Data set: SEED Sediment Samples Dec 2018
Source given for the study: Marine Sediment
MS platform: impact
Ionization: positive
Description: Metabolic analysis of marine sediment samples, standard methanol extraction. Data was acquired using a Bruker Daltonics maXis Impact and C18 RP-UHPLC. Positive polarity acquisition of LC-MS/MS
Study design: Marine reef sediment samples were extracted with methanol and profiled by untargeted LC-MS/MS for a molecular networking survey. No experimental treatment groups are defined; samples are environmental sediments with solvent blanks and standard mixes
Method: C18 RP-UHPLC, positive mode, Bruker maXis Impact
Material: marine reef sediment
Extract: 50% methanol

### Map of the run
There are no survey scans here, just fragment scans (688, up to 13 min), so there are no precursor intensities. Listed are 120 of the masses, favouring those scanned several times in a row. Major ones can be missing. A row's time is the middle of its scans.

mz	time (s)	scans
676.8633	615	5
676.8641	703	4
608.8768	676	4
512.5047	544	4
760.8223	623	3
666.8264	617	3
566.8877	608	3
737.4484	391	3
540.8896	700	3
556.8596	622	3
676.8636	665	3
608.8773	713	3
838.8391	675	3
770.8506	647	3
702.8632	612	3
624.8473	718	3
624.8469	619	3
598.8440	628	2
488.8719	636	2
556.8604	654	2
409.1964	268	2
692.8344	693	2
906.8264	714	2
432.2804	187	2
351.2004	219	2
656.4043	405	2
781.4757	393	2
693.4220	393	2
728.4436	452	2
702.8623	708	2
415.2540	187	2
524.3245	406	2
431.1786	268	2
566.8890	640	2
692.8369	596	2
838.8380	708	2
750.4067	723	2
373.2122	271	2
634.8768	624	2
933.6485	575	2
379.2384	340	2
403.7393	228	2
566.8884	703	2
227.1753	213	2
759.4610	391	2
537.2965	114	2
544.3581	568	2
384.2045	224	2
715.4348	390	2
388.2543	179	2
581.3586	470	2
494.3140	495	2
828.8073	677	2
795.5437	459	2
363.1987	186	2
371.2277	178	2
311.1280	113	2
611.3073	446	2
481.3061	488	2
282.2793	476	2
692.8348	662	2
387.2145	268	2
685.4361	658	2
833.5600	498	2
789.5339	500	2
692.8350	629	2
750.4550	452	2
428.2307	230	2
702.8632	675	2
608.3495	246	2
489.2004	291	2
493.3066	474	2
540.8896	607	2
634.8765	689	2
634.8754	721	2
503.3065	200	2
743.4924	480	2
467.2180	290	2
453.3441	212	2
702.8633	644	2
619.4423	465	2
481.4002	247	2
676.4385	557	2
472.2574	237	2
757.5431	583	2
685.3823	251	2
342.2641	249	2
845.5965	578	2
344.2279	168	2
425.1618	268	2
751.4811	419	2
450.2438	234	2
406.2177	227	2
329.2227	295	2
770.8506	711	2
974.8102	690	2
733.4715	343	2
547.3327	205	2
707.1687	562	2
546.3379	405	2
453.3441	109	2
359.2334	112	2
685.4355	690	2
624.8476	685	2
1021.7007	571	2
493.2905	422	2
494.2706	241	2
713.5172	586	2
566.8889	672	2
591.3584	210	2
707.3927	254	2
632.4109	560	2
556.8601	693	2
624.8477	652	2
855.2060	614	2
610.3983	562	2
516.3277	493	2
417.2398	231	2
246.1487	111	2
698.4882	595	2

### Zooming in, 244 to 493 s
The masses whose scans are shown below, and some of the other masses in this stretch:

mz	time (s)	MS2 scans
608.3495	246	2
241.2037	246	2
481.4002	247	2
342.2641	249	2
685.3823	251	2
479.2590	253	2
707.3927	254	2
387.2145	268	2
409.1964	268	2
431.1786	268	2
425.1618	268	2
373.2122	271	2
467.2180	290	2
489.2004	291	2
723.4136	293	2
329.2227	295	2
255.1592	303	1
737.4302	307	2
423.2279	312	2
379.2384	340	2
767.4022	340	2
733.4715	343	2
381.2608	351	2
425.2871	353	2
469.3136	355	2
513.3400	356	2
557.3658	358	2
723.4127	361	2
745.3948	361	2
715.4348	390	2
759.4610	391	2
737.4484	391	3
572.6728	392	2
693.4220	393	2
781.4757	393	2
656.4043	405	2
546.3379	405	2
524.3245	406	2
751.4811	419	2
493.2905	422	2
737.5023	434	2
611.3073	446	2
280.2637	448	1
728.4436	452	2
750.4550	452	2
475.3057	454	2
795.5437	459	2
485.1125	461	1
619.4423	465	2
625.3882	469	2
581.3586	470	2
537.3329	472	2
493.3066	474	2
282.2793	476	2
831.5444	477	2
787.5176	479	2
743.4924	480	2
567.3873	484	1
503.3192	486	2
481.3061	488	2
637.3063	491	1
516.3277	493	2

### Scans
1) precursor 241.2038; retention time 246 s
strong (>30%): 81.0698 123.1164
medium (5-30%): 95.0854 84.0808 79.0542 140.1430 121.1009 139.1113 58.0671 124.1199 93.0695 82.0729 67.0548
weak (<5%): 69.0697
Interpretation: By mass alone: 140.1430 C9H18N+, 84.0808 C5H10N+. Commonly read as 84.0808 (lysine or pipecolate immonium), though other structures fit.

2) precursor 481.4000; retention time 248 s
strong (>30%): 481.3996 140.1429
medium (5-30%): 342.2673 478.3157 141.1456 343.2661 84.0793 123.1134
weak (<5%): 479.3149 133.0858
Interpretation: Ion formula C28H53N2O4+; adduct and structure open. This scan alone may not settle the call.

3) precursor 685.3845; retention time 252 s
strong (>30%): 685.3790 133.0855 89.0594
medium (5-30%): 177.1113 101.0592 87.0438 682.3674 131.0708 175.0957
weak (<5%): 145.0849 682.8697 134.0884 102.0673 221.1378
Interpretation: By mass alone: 133.0855 C6H13O3+, 101.0592 C5H9O2+, 89.0594 C4H9O2+, 87.0438 C4H7O2+. Commonly read as 133.0855 (polyethylene glycol unit), 89.0594 (polyethylene glycol unit), though other structures fit.

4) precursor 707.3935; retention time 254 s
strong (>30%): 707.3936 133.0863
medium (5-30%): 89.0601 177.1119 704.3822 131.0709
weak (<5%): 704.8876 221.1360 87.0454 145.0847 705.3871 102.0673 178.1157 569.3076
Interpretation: By mass alone: 133.0863 C6H13O3+, 89.0601 C4H9O2+. Commonly read as 133.0863 (polyethylene glycol unit), 89.0601 (polyethylene glycol unit), though other structures fit.

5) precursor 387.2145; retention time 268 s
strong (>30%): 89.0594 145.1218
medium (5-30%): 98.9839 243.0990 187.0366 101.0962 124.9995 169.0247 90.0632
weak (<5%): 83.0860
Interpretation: [M+H]+ of C16H35O8P, probably bis[2-(2-butoxyethoxy)ethyl] hydrogen phosphate, CCCCOCCOCCOP(=O)(O)OCCOCCOCCCC. (p = 0.70). Class: Organic phosphoric acids and derivatives.
Possible structures for C16H35O8P [M+H]+ (probability):
  bis[2-(2-butoxyethoxy)ethyl] hydrogen phosphate, CCCCOCCOCCOP(=O)(O)OCCOCCOCCCC 70%
  not listed 30%
Fragment ions:
  89.0594 = C4H9O2+
  98.9839 = H4O4P+
  101.0962 = C6H13O+ (piece *CCOCCCC)
  124.9995 = C2H6O4P+
  145.1218 = C8H17O2+ (piece *CCOCCOCCCC)
  187.0366 = C4H12O6P+
  243.0990 = C8H20O6P+ (piece *OP(=O)(O)OCCOCCOCCCC)

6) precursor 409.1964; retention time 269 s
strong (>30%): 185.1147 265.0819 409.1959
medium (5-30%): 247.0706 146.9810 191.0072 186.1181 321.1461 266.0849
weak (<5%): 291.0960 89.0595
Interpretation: Appears at about the same time as scan 5, and together they fit one molecule, C16H35O8P, as [M+H]+ there and [M+Na]+ here. Tentatively bis[2-(2-butoxyethoxy)ethyl] hydrogen phosphate, CCCCOCCOCCOP(=O)(O)OCCOCCOCCCC (C16H35O8P, [M+Na]+). (p = 0.69). Class: Organic phosphoric acids and derivatives.
Possible structures for C16H35O8P [M+Na]+ (probability):
  bis[2-(2-butoxyethoxy)ethyl] hydrogen phosphate, CCCCOCCOCCOP(=O)(O)OCCOCCOCCCC 69%
  not listed 31%
Fragment ions:
  146.9810 = C2H5NaO4P+
  185.1147 = C8H18NaO3+
  191.0072 = C4H9NaO5P+
  247.0706 = C8H17NaO5P+
  321.1461 = C14H26O6P+
  409.1959 = C16H35NaO8P+ precursor

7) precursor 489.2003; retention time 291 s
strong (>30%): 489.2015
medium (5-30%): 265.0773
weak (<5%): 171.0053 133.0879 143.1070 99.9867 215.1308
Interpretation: Ion C26H30N2NaO6+, likely [M+Na]+ of C26H30N2O6; structure open. This ion alone may not settle the call. (p = 0.87).
Fragment ions:
  143.1070 = C8H15O2+
  215.1308 = C14H17NO+•
  489.2015 = C26H30N2NaO6+ precursor

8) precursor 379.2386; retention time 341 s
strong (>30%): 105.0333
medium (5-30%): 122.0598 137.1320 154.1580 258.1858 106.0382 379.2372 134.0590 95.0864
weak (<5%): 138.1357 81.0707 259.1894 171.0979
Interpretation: Tentatively N-[(5-benzamido-1,3,3-trimethylcyclohexyl)methyl]benzamide, CC1(C)CC(NC(=O)c2ccccc2)CC(C)(CNC(=O)c2ccccc2)C1 (C24H30N2O2, [M+H]+). (p = 0.65). Class: Benzene and substituted derivatives.
Possible structures for C24H30N2O2 [M+H]+ (probability):
  N-[(5-benzamido-1,3,3-trimethylcyclohexyl)methyl]benzamide, CC1(C)CC(NC(=O)c2ccccc2)CC(C)(CNC(=O)c2ccccc2)C1 65%
  N-[4-(2-benzamidopropan-2-yl)-1-methylcyclohexyl]benzamide, CC1(NC(=O)c2ccccc2)CCC(C(C)(C)NC(=O)c2ccccc2)CC1 4%
  not listed 31%
Fragment ions:
  105.0333 = C7H5O+
  122.0598 = C7H8NO+
  134.0590 = C8H8NO+
  137.1320 = C10H17+
  154.1580 = C10H20N+
  258.1858 = C17H24NO+
  379.2372 = C24H31N2O2+ precursor

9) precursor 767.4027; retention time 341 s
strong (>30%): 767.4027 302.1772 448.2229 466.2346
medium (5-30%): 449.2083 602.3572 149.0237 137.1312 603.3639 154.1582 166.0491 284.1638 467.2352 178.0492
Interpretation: Ion C44H55N4O8+, likely [M+H]+ of C44H54N4O8; structure open. (p = 0.81).
Fragment ions:
  149.0237 = C8H5O3+
  154.1582 = C10H20N+
  166.0491 = C8H8NO3+
  178.0492 = C9H8NO3+
  284.1638 = C18H22NO2+
  302.1772 = C21H22N2+•
  448.2229 = C26H30N3O4+
  449.2083 = C29H27N3O2+•
  602.3572 = C36H48N3O5+
  767.4027 = C44H55N4O8+ precursor

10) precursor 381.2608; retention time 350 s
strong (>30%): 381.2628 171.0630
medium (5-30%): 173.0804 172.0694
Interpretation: Ion formula probably C20H38NaO5+. (p = 0.67).
Fragment ions:
  171.0630 = C6H12NaO4+
  173.0804 = C8H13O4+
  381.2628 = C20H38NaO5+ precursor

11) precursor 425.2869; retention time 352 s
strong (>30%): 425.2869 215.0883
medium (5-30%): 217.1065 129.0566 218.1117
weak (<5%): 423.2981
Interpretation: Ion C22H42NaO6+, likely [M+Na]+ of C22H42O6; structure open. This scan alone may not settle the call. (p = 0.70).
Fragment ions:
  215.0883 = C8H16NaO5+
  217.1065 = C10H17O5+
  425.2869 = C22H42NaO6+ precursor

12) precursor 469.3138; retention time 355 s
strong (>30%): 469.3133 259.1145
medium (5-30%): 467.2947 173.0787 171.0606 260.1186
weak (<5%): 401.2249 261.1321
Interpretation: Formula candidates: C24H46NaO7+ 0.09.

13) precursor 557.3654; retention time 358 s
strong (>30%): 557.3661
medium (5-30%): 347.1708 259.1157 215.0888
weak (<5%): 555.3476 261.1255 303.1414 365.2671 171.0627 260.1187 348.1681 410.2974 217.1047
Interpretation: Ion formula probably C28H54NaO9+. (p = 0.68).
Fragment ions:
  171.0627 = C6H12NaO4+
  215.0888 = C8H16NaO5+
  217.1047 = C8H18NaO5+
  259.1157 = C10H20NaO6+
  303.1414 = C12H24NaO7+
  347.1708 = C16H27O8+
  365.2671 = C20H38NaO4+
  557.3661 = C28H54NaO9+ precursor

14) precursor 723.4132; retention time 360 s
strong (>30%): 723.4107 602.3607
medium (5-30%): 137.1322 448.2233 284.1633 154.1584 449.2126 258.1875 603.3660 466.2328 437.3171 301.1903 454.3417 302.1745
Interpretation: Ion C43H55N4O6+, likely [M+H]+ of C43H54N4O6; structure open. (p = 0.75).
Fragment ions:
  137.1322 = C10H17+
  154.1584 = C10H20N+
  284.1633 = C18H22NO2+
  301.1903 = C18H25N2O2+
  302.1745 = C18H24NO3+
  437.3171 = C28H41N2O2+
  448.2233 = C26H30N3O4+
  454.3417 = C28H44N3O2+
  466.2328 = C26H32N3O5+
  723.4107 = C43H55N4O6+ precursor

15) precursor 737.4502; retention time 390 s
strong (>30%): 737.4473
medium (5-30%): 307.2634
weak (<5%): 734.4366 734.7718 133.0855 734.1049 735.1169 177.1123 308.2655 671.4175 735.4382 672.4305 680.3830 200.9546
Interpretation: Ion formula probably C40H65O12+. This scan alone may not settle the call.

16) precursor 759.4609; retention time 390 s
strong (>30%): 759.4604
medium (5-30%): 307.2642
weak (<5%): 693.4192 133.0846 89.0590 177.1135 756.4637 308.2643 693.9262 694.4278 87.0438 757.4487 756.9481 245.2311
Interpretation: By mass alone: 89.0590 C4H9O2+, 87.0438 C4H7O2+. Commonly read as 89.0590 (polyethylene glycol unit), though other structures fit.

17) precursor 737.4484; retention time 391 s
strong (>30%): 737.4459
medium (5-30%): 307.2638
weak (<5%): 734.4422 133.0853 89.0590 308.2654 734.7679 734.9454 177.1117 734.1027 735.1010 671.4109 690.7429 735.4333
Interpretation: Ion formula probably C40H65O12+. This scan alone may not settle the call.

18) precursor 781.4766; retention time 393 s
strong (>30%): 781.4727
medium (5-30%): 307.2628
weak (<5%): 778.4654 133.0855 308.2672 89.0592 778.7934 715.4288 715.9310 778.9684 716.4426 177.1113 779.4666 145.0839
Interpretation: By mass alone: 133.0855 C6H13O3+, 89.0592 C4H9O2+. Commonly read as 133.0855 (polyethylene glycol unit), 89.0592 (polyethylene glycol unit), though other structures fit.

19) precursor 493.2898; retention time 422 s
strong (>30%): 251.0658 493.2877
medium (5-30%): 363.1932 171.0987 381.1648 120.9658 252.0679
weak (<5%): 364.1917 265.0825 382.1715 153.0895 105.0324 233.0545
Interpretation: Ion C22H47NaO8P+, likely [M+Na]+ of C22H47O8P; structure open. (p = 0.82).
Fragment ions:
  171.0987 = C7H16NaO3+
  251.0658 = C7H17NaO6P+
  381.1648 = C14H31NaO8P+
  493.2877 = C22H47NaO8P+ precursor

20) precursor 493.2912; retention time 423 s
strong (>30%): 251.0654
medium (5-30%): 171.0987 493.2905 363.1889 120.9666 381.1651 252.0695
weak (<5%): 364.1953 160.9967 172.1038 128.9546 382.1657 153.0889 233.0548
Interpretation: Ion C22H47NaO8P+, likely [M+Na]+ of C22H47O8P; structure open. (p = 0.82).
Fragment ions:
  171.0987 = C7H16NaO3+
  251.0654 = C7H17NaO6P+
  363.1889 = C15H33NaO6P+
  381.1651 = C14H31NaO8P+
  493.2905 = C22H47NaO8P+ precursor

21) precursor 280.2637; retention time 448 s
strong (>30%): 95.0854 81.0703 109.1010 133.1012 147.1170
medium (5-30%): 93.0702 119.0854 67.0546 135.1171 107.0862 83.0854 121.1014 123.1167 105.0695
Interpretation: Ion formula C18H34NO+; adduct and structure open. (p = 1.00). Class: Fatty Acyls.
Fragment ions:
  67.0546 = C5H7+
  81.0703 = C6H9+
  83.0854 = C6H11+
  93.0702 = C7H9+
  95.0854 = C7H11+
  105.0695 = C8H9+
  107.0862 = C8H11+
  109.1010 = C8H13+
  119.0854 = C9H11+
  121.1014 = C9H13+
  123.1167 = C9H15+
  133.1012 = C10H13+
  135.1171 = C10H15+
  147.1170 = C11H15+

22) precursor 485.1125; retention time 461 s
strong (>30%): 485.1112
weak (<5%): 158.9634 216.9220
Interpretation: Ion formula probably C23H21F3N2NaO3S+. This ion alone may not settle the call. (p = 0.89).
Fragment ions:
  158.9634 = C2HFN2NaO2S+
  485.1112 = C23H21F3N2NaO3S+ precursor

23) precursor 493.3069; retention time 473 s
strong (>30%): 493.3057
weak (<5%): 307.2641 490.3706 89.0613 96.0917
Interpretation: Ion formula probably C30H41N2O4+.

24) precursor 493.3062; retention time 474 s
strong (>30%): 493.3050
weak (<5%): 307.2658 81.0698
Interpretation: Ion formula probably C30H41N2O4+. This scan alone may not settle the call.

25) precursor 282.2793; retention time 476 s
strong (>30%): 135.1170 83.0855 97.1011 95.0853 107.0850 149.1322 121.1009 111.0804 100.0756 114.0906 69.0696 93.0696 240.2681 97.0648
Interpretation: Tentatively the lipid FA 18:1 amide (C18H35NO, [M+H]+). (p = 0.51).
Fragment ions:
  69.0696 = C5H9+
  83.0855 = C6H11+
  93.0696 = C7H9+
  95.0853 = C7H11+
  97.0648 = C6H9O+
  97.1011 = C7H13+
  100.0756 = C5H10NO+
  107.0850 = C8H11+
  111.0804 = C7H11O+
  114.0906 = C6H12NO+
  121.1009 = C9H13+
  135.1170 = C10H15+
  149.1322 = C11H17+
  240.2681 = C16H34N+

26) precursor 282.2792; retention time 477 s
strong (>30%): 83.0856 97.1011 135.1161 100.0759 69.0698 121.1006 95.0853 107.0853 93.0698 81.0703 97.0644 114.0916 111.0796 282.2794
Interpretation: Tentatively the lipid FA 18:1 amide (C18H35NO, [M+H]+). (p = 0.51).
Fragment ions:
  69.0698 = C5H9+
  81.0703 = C6H9+
  83.0856 = C6H11+
  93.0698 = C7H9+
  95.0853 = C7H11+
  97.0644 = C6H9O+
  97.1011 = C7H13+
  100.0759 = C5H10NO+
  107.0853 = C8H11+
  111.0796 = C7H11O+
  114.0916 = C6H12NO+
  121.1006 = C9H13+
  135.1161 = C10H15+
  282.2794 = C18H36NO+ precursor

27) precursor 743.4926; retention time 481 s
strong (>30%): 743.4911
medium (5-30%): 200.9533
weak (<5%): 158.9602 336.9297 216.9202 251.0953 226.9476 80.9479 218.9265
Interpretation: Ion formula C38H72NaO12+; adduct and structure open. This ion alone may not settle the call.

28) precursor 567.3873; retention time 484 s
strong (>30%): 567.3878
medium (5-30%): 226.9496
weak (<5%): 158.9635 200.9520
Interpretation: Ion formula probably C30H56NaO8+. This scan alone may not settle the call.

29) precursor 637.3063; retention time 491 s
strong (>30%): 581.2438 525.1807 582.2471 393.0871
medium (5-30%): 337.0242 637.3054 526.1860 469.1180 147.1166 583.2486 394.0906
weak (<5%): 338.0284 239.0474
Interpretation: Ion formula probably C33H51O8P2+. (p = 0.58).
Possible structures for C33H50O8P2 [M+H]+ (probability):
  CC(C)(C)c1ccc(OP2(=O)OCC3(CO2)COP(=O)(Oc2ccc(C(C)(C)C)cc2C(C)(C)C)OC3)c(C(C)(C)C)c1 47%
  not listed 53%
Fragment ions:
  147.1166 = C11H15+
  337.0242 = C11H15O8P2+
  393.0871 = C15H23O8P2+
  469.1180 = C21H27O8P2+
  525.1807 = C25H35O8P2+
  581.2438 = C29H43O8P2+
  637.3054 = C33H51O8P2+ precursor

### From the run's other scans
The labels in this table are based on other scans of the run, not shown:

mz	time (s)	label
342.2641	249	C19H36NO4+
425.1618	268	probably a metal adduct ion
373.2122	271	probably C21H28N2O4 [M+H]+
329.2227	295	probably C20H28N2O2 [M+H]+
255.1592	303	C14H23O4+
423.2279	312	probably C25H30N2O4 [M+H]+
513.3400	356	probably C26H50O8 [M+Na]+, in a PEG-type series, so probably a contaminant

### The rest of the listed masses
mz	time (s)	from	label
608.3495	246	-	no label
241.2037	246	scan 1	no label
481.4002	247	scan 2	probably C28H53N2O4+
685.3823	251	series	probably an ethoxylated polymer, one of a series 44.026 Da apart in neutral mass
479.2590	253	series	probably an ethoxylated polymer, one of a series 44.026 Da apart in neutral mass
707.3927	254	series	probably an ethoxylated polymer, one of a series 44.026 Da apart in neutral mass
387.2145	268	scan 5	likely bis[2-(2-butoxyethoxy)ethyl] hydrogen phosphate, C16H35O8P [M+H]+, usually a lab contaminant
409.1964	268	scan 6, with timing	probably [M+Na]+ of the molecule that gives 387.2145 (C16H35O8P), usually a lab contaminant
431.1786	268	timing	probably [M+2Na-H]+ of the molecule that gives 387.2145 (C16H35O8P), usually a lab contaminant
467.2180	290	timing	probably [M+H]+ of the molecule that gives 489.2004 (C26H30N2O6)
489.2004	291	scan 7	probably C26H30N2O6 [M+Na]+
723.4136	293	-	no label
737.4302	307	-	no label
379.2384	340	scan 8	tentatively N-[(5-benzamido-1,3,3-trimethylcyclohexyl)methyl]benzamide, C24H30N2O2 [M+H]+, usually a lab contaminant
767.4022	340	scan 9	probably C44H54N4O8 [M+H]+
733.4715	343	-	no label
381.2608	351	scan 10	tentatively C20H38NaO5+, in a PEG-type series, so probably a contaminant
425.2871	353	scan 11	probably C22H42O6 [M+Na]+, in a PEG-type series, so probably a contaminant
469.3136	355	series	probably an ethoxylated polymer, one of a series 44.026 Da apart in neutral mass
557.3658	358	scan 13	tentatively C28H54NaO9+, in a PEG-type series, so probably a contaminant
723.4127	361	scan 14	probably C43H54N4O6 [M+H]+
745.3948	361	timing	probably [M+Na]+ of the molecule that gives 723.4127 (C43H54N4O6)
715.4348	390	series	probably an ethoxylated polymer, one of a series 44.026 Da apart in neutral mass
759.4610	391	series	probably an ethoxylated polymer, one of a series 44.026 Da apart in neutral mass
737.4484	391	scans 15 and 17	tentatively C40H65O12+, in a PEG-type series, so probably a contaminant
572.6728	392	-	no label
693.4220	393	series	probably an ethoxylated polymer, one of a series 44.026 Da apart in neutral mass
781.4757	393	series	probably an ethoxylated polymer, one of a series 44.026 Da apart in neutral mass
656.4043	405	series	probably an ethoxylated polymer, one of a series 44.026 Da apart in neutral mass
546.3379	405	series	probably an ethoxylated polymer, one of a series 44.026 Da apart in neutral mass
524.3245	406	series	probably an ethoxylated polymer, one of a series 44.026 Da apart in neutral mass
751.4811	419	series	probably an ethoxylated polymer, one of a series 44.026 Da apart in neutral mass
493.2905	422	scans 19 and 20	probably C22H47O8P [M+Na]+
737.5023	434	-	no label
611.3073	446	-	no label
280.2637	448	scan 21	C18H34NO+
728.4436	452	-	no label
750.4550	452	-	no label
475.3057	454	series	probably an ethoxylated polymer, one of a series 44.026 Da apart in neutral mass
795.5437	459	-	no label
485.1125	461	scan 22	tentatively C23H21F3N2NaO3S+
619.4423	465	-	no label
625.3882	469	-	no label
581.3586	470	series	probably an ethoxylated polymer, one of a series 44.026 Da apart in neutral mass
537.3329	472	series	probably an ethoxylated polymer, one of a series 44.026 Da apart in neutral mass
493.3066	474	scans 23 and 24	tentatively C30H41N2O4+
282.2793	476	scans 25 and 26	tentatively FA 18:1 amide, C18H35NO [M+H]+, usually a lab contaminant
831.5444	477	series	probably an ethoxylated polymer, one of a series 44.026 Da apart in neutral mass
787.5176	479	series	probably an ethoxylated polymer, one of a series 44.026 Da apart in neutral mass
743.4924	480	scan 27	probably C38H72NaO12+, in a PEG-type series, so probably a contaminant
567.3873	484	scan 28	tentatively C30H56NaO8+
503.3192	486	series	probably an ethoxylated polymer, one of a series 44.026 Da apart in neutral mass
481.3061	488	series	probably an ethoxylated polymer, one of a series 44.026 Da apart in neutral mass
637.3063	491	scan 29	tentatively C33H51O8P2+
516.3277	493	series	probably an ethoxylated polymer, one of a series 44.026 Da apart in neutral mass

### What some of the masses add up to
- At 268 s, 3 masses probably come from one molecule, likely bis[2-(2-butoxyethoxy)ethyl] hydrogen phosphate (C16H35O8P), usually a lab contaminant: 387.2145 [M+H]+, 409.1964 [M+Na]+ and 431.1786 [M+2Na-H]+.
- At 291 s, 2 masses probably come from one molecule, C26H30N2O6: 489.2004 [M+Na]+ and 467.2180 [M+H]+.
- At 361 s, 2 masses probably come from one molecule, C43H54N4O6: 723.4127 [M+H]+ and 745.3948 [M+Na]+.